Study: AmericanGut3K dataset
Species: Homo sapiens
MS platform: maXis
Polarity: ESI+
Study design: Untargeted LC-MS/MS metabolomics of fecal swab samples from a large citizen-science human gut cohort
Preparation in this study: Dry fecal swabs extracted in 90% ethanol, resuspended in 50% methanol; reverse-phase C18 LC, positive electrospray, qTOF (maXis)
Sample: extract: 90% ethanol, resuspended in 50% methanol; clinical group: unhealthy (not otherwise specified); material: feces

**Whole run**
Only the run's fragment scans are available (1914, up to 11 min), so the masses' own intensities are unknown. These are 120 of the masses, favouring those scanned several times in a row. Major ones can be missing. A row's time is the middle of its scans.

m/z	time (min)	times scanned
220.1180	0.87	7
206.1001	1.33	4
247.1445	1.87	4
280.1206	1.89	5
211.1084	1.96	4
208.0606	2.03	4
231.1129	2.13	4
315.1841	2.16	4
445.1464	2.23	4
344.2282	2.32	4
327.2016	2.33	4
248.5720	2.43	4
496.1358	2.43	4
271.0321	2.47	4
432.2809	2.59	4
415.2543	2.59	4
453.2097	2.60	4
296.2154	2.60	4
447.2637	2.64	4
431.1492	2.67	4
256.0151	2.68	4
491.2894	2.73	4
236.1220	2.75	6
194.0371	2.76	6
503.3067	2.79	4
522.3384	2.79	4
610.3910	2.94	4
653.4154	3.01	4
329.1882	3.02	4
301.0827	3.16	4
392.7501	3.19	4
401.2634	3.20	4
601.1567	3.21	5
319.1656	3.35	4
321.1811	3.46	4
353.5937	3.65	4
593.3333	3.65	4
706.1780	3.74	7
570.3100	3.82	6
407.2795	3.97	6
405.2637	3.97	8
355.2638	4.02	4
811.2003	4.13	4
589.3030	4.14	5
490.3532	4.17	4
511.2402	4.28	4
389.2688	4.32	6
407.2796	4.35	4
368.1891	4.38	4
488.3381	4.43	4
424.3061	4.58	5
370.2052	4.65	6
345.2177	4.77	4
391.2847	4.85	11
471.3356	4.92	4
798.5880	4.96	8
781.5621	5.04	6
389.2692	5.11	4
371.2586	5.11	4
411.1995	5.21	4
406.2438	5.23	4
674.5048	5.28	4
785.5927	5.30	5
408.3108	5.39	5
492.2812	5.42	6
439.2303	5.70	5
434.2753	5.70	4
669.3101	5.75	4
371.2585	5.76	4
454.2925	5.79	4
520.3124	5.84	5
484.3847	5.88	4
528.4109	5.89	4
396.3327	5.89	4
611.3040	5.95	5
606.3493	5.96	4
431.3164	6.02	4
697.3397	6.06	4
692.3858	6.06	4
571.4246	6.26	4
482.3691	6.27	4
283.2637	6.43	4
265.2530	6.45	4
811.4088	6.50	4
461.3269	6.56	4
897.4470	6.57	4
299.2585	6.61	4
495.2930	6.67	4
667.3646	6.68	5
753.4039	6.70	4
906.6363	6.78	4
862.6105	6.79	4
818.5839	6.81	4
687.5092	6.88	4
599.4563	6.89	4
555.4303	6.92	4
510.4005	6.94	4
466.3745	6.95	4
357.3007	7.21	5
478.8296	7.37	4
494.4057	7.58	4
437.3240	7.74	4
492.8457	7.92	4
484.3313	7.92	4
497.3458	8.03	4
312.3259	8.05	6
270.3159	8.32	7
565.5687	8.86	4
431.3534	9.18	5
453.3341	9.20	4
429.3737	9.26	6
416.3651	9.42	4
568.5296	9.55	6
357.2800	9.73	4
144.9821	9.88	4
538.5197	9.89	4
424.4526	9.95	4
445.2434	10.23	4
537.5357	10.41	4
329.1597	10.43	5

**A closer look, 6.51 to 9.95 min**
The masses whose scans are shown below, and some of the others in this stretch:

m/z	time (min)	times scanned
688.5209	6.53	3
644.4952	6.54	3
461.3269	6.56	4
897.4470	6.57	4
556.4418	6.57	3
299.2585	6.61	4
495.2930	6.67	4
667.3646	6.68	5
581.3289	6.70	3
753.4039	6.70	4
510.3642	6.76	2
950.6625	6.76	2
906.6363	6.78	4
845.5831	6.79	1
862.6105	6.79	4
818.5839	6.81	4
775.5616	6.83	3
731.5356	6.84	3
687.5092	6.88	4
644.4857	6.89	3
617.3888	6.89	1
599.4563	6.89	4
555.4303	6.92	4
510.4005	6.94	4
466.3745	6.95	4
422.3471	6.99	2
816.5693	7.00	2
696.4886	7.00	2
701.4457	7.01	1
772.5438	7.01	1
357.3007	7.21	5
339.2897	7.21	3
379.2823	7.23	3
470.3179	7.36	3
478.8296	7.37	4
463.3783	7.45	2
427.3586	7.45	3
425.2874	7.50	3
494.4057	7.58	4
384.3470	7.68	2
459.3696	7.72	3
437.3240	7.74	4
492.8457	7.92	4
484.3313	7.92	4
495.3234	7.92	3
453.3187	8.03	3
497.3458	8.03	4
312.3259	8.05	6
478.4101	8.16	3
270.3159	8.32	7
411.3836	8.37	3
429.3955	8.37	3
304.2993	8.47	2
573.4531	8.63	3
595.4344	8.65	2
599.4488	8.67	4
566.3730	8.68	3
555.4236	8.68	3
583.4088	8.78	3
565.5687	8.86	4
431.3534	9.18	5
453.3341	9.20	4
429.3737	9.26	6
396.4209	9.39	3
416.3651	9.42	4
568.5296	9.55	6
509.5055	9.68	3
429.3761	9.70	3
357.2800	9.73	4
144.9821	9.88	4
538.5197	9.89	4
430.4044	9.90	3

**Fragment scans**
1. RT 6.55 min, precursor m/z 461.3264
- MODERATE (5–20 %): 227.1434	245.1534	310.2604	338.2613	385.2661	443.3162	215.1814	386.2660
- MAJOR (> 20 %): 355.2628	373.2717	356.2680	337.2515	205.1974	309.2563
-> Likely formula C28H44O5 ([M+H]+, ion C28H45O5+). (p = 0.78).
Candidates, with the chance of each:
- CC(CCC(=O)OCCOCCO)C1CCC2C3CCC4CC(O)CCC4(C)C3CC(=O)C12C as [M+H-H2O]+ (in silico), p=0.12
- CCOC(=O)C1CCC2(C)C(CCC3C2CC(=O)C2(C)C(C(C)CCC(=O)OC)CCC32)C1 as [M+H]+, p=0.10
- CC(CCC(=O)OCC=CCO)C1CCC2C3CCC4CC(O)CCC4(C)C3CC(=O)C12C as [M+H]+, p=0.09
- CCOC(=O)CCC(C)C1CCC2C3CCC4CC(OC(C)=O)CCC4(C)C3CC(=O)C12C as [M+H]+, p=0.03
- something else, p=0.66
Fragment ions:
- 227.1434 C16H19O+
- 245.1534 C16H21O2+
- 309.2563 C23H33+ (loss of C5H12O5)
- 355.2628 C24H35O2+ (loss of C4H10O3)
- 373.2717 C24H37O3+ (loss of C4H8O2)
- 443.3162 C28H43O4+ (loss of H2O)

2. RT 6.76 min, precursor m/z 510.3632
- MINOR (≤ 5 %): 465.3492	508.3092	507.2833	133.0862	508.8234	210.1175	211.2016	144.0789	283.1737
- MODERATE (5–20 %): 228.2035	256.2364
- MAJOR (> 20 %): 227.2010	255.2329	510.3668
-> Best ion formula, uncertain: C25H52NO9+. (p = 0.66).
Candidates for C25H48O9 [M+NH4]+, with the chance of each:
- CCCCCCCCCCCC(=O)OCCOCCOCCOCCOCCOCC(=O)OC, p=0.42
- CCCCCCCCCCCC(=O)OCCOCCOCCOCCOCCOCCC(=O)O, p=0.12
- something else, p=0.46
Fragment ions:
- 227.2010 C14H27O2+
- 255.2329 C16H31O2+
- 510.3668 C25H52NO9+ precursor

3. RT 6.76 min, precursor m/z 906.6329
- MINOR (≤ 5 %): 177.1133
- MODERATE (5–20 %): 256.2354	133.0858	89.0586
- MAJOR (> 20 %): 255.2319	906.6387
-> Likely CCCCCCCCCCCCCC(=O)OCCOCCOCCOCCOCCOCCOCCOCCOCCOCCOCCOCCOCCOCCOCCO or a close isomer (C44H88O17, [M+NH4]+). (p = 0.76). Likely class: Fatty Acyls.
Fragment ions:
- 89.0586 C4H9O2+
- 133.0858 C6H13O3+
- 255.2319 C16H31O2+
- 906.6387 C44H92NO17+ precursor

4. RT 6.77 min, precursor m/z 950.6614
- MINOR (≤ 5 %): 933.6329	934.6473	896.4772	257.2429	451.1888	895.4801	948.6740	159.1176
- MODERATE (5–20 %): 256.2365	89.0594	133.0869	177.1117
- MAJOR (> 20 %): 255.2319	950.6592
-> Likely CCCCCCCCCCCCCC(=O)OCCOCCOCCOCCOCCOCCOCCOCCOCCOCCOCCOCCOCCOCCOCCOCCO or a close isomer (C46H92O18, [M+NH4]+). (p = 0.71).
Fragment ions:
- 89.0594 C4H9O2+
- 177.1117 C8H17O4+
- 255.2319 C16H31O2+
- 933.6329 C46H93O18+ (loss of NH3)
- 950.6592 C46H96NO18+ precursor

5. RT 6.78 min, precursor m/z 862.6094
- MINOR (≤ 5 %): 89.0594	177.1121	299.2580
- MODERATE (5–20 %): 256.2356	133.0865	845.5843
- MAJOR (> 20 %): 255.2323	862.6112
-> Likely CCCCCCCCCCCCCC(=O)OCCOCCOCCOCCOCCOCCOCCOCCOCCOCCOCCOCCOCCOCCO or a close isomer (C42H84O16, [M+NH4]+). (p = 0.78).
Fragment ions:
- 89.0594 C4H9O2+
- 133.0865 C6H13O3+
- 177.1121 C8H17O4+
- 255.2323 C16H31O2+
- 845.5843 C42H85O16+ (loss of NH3)
- 862.6112 C42H88NO16+ precursor

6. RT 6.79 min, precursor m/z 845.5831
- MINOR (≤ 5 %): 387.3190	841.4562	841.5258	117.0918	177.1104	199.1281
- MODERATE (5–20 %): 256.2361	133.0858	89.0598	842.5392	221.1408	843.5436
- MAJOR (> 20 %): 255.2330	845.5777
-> Elutes with scan 5, and together they fit one molecule, C42H84O16, as [M+NH4]+ there and [M+H]+ here. So this ion is probably C42H85O16+.

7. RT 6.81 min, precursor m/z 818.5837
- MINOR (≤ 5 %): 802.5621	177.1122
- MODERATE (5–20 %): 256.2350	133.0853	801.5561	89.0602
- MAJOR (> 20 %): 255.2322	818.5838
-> Likely CCCCCCCCCCCCCC(=O)OCCOCCOCCOCCOCCOCCOCCOCCOCCOCCOCCOCCOCCO or a close isomer (C40H80O15, [M+NH4]+). (p = 0.78).
Fragment ions:
- 89.0602 C4H9O2+
- 133.0853 C6H13O3+
- 255.2322 C16H31O2+
- 801.5561 C40H81O15+ (loss of NH3)
- 818.5838 C40H84NO15+ precursor

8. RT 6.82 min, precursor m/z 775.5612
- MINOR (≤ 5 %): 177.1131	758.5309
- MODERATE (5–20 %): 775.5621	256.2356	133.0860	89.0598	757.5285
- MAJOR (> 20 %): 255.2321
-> Best ion formula, uncertain: C39H81O14+. The selected precursor is its M+2 isotope peak. (p = 0.66)

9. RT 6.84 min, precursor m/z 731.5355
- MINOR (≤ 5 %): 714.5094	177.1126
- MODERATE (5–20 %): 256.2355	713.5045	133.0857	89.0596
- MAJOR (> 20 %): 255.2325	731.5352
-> Best ion formula, uncertain: C37H77O13+. The selected precursor is its M+2 isotope peak. (p = 0.59)

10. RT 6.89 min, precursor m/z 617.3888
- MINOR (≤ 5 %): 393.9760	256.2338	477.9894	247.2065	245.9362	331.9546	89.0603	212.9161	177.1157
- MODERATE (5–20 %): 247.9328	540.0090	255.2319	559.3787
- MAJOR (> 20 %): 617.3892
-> Best ion formula, uncertain: C30H58NaO11+. This scan alone may not settle the call.

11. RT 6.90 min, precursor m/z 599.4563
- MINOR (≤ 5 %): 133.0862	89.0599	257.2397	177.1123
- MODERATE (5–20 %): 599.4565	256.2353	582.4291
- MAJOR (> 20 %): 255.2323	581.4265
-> Best ion formula, uncertain: C31H65O10+. The selected precursor is its M+2 isotope peak. (p = 0.64)

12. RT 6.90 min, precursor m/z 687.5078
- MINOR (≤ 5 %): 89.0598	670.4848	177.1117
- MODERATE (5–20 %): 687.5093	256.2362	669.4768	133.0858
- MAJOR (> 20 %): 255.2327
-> Best ion formula, uncertain: C35H73O12+. The selected precursor is its M+2 isotope peak. (p = 0.68)

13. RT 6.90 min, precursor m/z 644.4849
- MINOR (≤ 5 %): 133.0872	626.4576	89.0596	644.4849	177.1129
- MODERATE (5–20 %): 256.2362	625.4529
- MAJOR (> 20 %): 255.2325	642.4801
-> Best ion formula, uncertain: C34H71KNO7+. This ion alone may not settle the call. (p = 0.70).
Fragment ions:
- 255.2325 C16H31O2+

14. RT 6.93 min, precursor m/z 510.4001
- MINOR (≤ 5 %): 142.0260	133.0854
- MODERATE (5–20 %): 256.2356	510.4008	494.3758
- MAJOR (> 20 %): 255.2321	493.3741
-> Tentatively CCCCCCCCCCCCCC(=O)OCCOCCOCCOCCOCCOCCO or a related isomer (C26H52O8, [M+NH4]+). (p = 0.60).
Fragment ions:
- 255.2321 C16H31O2+
- 493.3741 C26H53O8+ (loss of NH3)
- 510.4008 C26H56NO8+ precursor

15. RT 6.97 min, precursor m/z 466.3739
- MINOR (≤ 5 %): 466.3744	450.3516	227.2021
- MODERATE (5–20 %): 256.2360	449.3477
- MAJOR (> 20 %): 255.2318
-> Tentatively CCCCCCCCCCCCCC(=O)OCCOCCOCCOCCOCCO or a related isomer (C24H48O7, [M+NH4]+). (p = 0.67).
Fragment ions:
- 255.2318 C16H31O2+
- 449.3477 C24H49O7+ (loss of NH3)
- 466.3744 C24H52NO7+ precursor

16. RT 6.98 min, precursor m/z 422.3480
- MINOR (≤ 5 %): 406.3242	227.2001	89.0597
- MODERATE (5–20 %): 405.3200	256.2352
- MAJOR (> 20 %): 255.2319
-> Composition C22H48NO6+; not identified further. Some main peaks are unassigned, so the spectrum may be mixed.

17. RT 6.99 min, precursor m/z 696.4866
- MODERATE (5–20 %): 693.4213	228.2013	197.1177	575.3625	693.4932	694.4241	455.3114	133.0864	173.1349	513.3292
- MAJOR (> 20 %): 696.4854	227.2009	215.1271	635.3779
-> Likely formula C35H66O12 ([M+NH4]+, ion C35H70NO12+). This scan alone may not settle the call. (p = 0.84).
Candidates for C35H66O12 [M+NH4]+, with the chance of each:
- CCCCCCCCCCCC(=O)OCCOCCOCCOCCOCCOCCOCCOC(=O)CCCCCCCC(=O)O (in silico), p=0.11
- C#CCOCCOCCOCCOCCOCCOCCOCCOCCOCCOCCOC(=O)CCCCCCCCCCC, p=0.03
- something else, p=0.86
Fragment ions:
- 133.0864 C6H13O3+
- 197.1177 C11H17O3+
- 215.1271 C11H19O4+
- 227.2009 C14H27O2+
- 513.3292 C24H49O11+ (loss of C11H21NO)
- 696.4854 C35H70NO12+ precursor

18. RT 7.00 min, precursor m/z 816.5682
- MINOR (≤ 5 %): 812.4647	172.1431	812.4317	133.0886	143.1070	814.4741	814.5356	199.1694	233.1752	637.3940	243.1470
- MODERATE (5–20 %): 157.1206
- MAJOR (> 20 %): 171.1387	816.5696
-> Best ion formula, uncertain: C40H82NO15+. (p = 0.54).
Fragment ions:
- 171.1387 C10H19O2+
- 816.5696 C40H82NO15+ precursor

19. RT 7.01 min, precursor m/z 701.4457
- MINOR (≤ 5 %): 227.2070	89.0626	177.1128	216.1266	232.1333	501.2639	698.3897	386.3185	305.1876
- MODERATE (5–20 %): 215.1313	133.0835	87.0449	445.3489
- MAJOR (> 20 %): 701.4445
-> Appears at about the same time as scan 17, and the two masses fit one molecule, C35H66O12, as [M+NH4]+ there and [M+Na]+ here. That would make the ion C35H66NaO12+.

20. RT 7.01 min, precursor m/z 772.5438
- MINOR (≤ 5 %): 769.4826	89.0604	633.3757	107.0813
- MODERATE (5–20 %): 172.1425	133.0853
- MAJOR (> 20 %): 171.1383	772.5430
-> Tentatively CCCCCCCC(=O)OCCOCCOCCOCCOCCOCCOCCOCCOCCOCCOCCOC(=O)CCCCCCC or a related isomer (C38H74O14, [M+NH4]+). This scan alone may not settle the call. (p = 0.51).
Candidates for C38H74O14 [M+NH4]+, with the chance of each:
- CCCCCCCC(=O)OCCOCCOCCOCCOCCOCCOCCOCCOCCOCCOCCOC(=O)CCCCCCC, p=0.23
- CCCCCCCCCC(=O)OCCOCCOCCOCCOCCOCCOCCOCCOCCOCCOCCOC(=O)CCCCC, p=0.19
- CCCCCCCC(=O)OCCOCCOCCOCCOCCOCCOCCOCCOCCOCCOCCOC(=O)C(CC)CCCC, p=0.11
- CCCCC(CC)C(=O)OCCOCCOCCOCCOCCOCCOCCOCCOCCOCCOCCOC(=O)C(CC)CCCC, p=0.04
- something else, p=0.43
Fragment ions:
- 133.0853 C6H13O3+
- 171.1383 C10H19O2+
- 772.5430 C38H78NO14+ precursor

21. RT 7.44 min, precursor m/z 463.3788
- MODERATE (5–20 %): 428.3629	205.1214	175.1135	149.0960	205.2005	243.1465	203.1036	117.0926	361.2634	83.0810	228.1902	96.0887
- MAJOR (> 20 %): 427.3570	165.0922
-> Composition C29H51O4+; not identified further. (p = 0.91).
Fragment ions:
- 149.0960 C10H13O+
- 205.1214 C13H17O2+
- 427.3570 C29H47O2+ (loss of 2 H2O)

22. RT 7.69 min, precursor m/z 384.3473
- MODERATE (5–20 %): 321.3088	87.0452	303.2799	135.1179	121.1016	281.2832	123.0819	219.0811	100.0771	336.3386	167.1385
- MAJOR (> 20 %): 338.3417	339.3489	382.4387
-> Composition C23H46NO3+; not identified further. (p = 1.00).
Fragment ions:
- 121.1016 C9H13+
- 281.2832 C19H37O+ (loss of C4H9NO2)
- 338.3417 C22H44NO+ (loss of CH2O2)

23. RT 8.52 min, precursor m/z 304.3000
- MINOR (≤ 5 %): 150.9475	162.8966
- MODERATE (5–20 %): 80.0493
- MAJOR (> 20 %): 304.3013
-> Composition C21H38N+; not identified further. (p = 1.00).
Fragment ions:
- 80.0493 C5H6N+
- 304.3013 C21H38N+ precursor

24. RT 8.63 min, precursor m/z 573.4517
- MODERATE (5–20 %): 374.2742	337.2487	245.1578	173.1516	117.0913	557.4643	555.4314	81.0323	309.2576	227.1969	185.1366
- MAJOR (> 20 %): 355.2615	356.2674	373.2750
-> Composition C36H61O5+; not identified further. (p = 0.96).
Fragment ions:
- 117.0913 C6H13O2+
- 309.2576 C23H33+
- 355.2615 C24H35O2+
- 373.2750 C24H37O3+

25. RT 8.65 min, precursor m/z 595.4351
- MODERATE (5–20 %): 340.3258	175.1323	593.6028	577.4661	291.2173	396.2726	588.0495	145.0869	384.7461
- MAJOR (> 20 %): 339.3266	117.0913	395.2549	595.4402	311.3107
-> Composition C36H60NaO5+; not identified further. This ion alone may not settle the call. (p = 0.91).
Fragment ions:
- 117.0913 C6H13O2+
- 175.1323 C9H19O3+
- 291.2173 C15H31O5+
- 339.3266 C22H43O2+
- 395.2549 C24H36NaO3+

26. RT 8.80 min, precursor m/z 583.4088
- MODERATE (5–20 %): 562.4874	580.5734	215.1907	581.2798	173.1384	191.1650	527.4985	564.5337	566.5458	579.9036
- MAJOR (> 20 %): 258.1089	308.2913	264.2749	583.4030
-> Low-mass fragments fit 173.1384 C7H17N4O+.

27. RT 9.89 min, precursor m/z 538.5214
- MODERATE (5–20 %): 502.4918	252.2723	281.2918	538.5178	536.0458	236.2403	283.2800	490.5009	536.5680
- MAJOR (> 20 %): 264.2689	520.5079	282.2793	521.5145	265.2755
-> Level 3: Cer 18:1;O2/16:0 | C34H67NO3 | [M+H]+.
Fragment ions:
- 264.2689 C18H34N+
- 282.2793 C18H36NO+
- 520.5079 C34H66NO2+ (loss of H2O)
- 538.5178 C34H68NO3+ precursor

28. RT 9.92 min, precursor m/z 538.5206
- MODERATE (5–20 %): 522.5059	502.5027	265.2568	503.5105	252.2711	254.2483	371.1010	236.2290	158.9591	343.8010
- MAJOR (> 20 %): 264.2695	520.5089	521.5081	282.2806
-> Lipid: Cer 18:1;O2/16:0 (C34H67NO3, [M+H]+). Double-bond positions are not determined.
Fragment ions:
- 254.2483 C16H32NO+
- 264.2695 C18H34N+
- 520.5089 C34H66NO2+ (loss of H2O)

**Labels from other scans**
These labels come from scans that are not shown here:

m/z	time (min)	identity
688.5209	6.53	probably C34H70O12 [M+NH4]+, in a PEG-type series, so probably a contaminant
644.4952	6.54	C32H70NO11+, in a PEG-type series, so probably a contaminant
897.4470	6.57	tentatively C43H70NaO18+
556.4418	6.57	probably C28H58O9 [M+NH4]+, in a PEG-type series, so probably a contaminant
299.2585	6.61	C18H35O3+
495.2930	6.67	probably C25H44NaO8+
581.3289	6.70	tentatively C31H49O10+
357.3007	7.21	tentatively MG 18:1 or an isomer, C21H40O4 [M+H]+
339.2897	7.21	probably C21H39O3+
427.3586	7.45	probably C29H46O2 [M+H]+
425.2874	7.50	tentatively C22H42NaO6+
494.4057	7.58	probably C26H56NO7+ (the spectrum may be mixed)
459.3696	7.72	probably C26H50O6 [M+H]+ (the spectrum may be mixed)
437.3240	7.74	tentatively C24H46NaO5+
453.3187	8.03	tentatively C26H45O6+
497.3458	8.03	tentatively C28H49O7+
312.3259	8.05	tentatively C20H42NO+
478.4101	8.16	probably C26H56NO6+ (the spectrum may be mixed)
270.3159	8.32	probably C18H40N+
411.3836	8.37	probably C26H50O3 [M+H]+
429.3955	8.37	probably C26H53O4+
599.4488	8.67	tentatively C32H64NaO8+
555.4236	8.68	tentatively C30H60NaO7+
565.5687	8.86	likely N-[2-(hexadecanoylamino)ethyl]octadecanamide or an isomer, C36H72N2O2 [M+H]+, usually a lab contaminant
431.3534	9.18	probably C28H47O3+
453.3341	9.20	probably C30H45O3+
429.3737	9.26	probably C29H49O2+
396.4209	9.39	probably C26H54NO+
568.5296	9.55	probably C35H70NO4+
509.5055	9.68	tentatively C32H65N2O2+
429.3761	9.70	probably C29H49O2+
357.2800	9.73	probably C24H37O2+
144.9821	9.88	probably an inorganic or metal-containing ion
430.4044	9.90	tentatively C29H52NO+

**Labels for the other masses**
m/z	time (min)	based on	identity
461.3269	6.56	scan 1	probably C28H44O5 [M+H]+
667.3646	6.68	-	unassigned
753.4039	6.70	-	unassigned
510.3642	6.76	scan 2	tentatively C25H52NO9+
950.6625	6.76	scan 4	likely CCCCCCCCCCCCCC(=O)OCCOCCOCCOCCOCCOCCOCCOCCOCCOCCOCCOCCOCCOCCOCCOCCO or an isomer, C46H92O18 [M+NH4]+, usually a lab contaminant
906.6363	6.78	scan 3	likely CCCCCCCCCCCCCC(=O)OCCOCCOCCOCCOCCOCCOCCOCCOCCOCCOCCOCCOCCOCCOCCO or an isomer, C44H88O17 [M+NH4]+, usually a lab contaminant
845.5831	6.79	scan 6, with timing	probably [M+H]+ of the molecule that gives 862.6105 (C42H84O16), usually a lab contaminant
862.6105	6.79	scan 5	likely CCCCCCCCCCCCCC(=O)OCCOCCOCCOCCOCCOCCOCCOCCOCCOCCOCCOCCOCCOCCO or an isomer, C42H84O16 [M+NH4]+, usually a lab contaminant
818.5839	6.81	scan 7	likely CCCCCCCCCCCCCC(=O)OCCOCCOCCOCCOCCOCCOCCOCCOCCOCCOCCOCCOCCO or an isomer, C40H80O15 [M+NH4]+, usually a lab contaminant
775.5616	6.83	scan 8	perhaps an isotope peak of C39H81O14+
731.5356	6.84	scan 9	perhaps an isotope peak of C37H77O13+
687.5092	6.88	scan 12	perhaps an isotope peak of C35H73O12+
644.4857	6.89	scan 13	tentatively C34H71KNO7+
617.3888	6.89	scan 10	tentatively C30H58NaO11+
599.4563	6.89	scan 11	perhaps an isotope peak of C31H65O10+
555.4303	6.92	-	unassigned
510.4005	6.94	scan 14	tentatively CCCCCCCCCCCCCC(=O)OCCOCCOCCOCCOCCOCCO or an isomer, C26H52O8 [M+NH4]+, usually a lab contaminant
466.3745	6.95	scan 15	tentatively CCCCCCCCCCCCCC(=O)OCCOCCOCCOCCOCCO or an isomer, C24H48O7 [M+NH4]+, usually a lab contaminant
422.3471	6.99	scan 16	probably C22H48NO6+ (the spectrum may be mixed)
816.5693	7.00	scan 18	tentatively C40H82NO15+
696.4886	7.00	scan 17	probably C35H66O12 [M+NH4]+
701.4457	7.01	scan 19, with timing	probably [M+Na]+ of the molecule that gives 696.4886 (C35H66O12)
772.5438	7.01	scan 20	tentatively CCCCCCCC(=O)OCCOCCOCCOCCOCCOCCOCCOCCOCCOCCOCCOC(=O)CCCCCCC or an isomer, C38H74O14 [M+NH4]+, usually a lab contaminant
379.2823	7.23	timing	probably [M+Na]+ of the molecule that gives 357.3007 (tentatively MG 18:1 or an isomer)
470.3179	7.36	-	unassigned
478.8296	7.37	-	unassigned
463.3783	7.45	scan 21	C29H51O4+
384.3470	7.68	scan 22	C23H46NO3+
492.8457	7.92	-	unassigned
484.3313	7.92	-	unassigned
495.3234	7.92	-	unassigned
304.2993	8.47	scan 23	C21H38N+
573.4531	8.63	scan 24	C36H61O5+
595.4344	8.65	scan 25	probably C36H60NaO5+
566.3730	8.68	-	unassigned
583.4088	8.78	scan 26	unassigned
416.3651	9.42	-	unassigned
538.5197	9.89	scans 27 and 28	Cer 18:1;O2/16:0, C34H67NO3 [M+H]+

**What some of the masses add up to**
- At 6.79 min, 2 masses probably come from one molecule, likely CCCCCCCCCCCCCC(=O)OCCOCCOCCOCCOCCOCCOCCOCCOCCOCCOCCOCCOCCOCCO or an isomer (C42H84O16), usually a lab contaminant: 862.6105 [M+NH4]+ and 845.5831 [M+H]+.
- At 7.00 min, 2 masses probably come from one molecule, C35H66O12: 696.4886 [M+NH4]+ and 701.4457 [M+Na]+.
- At 7.21 min, 2 masses probably come from one molecule, tentatively MG 18:1 or an isomer (C21H40O4): 357.3007 [M+H]+ and 379.2823 [M+Na]+.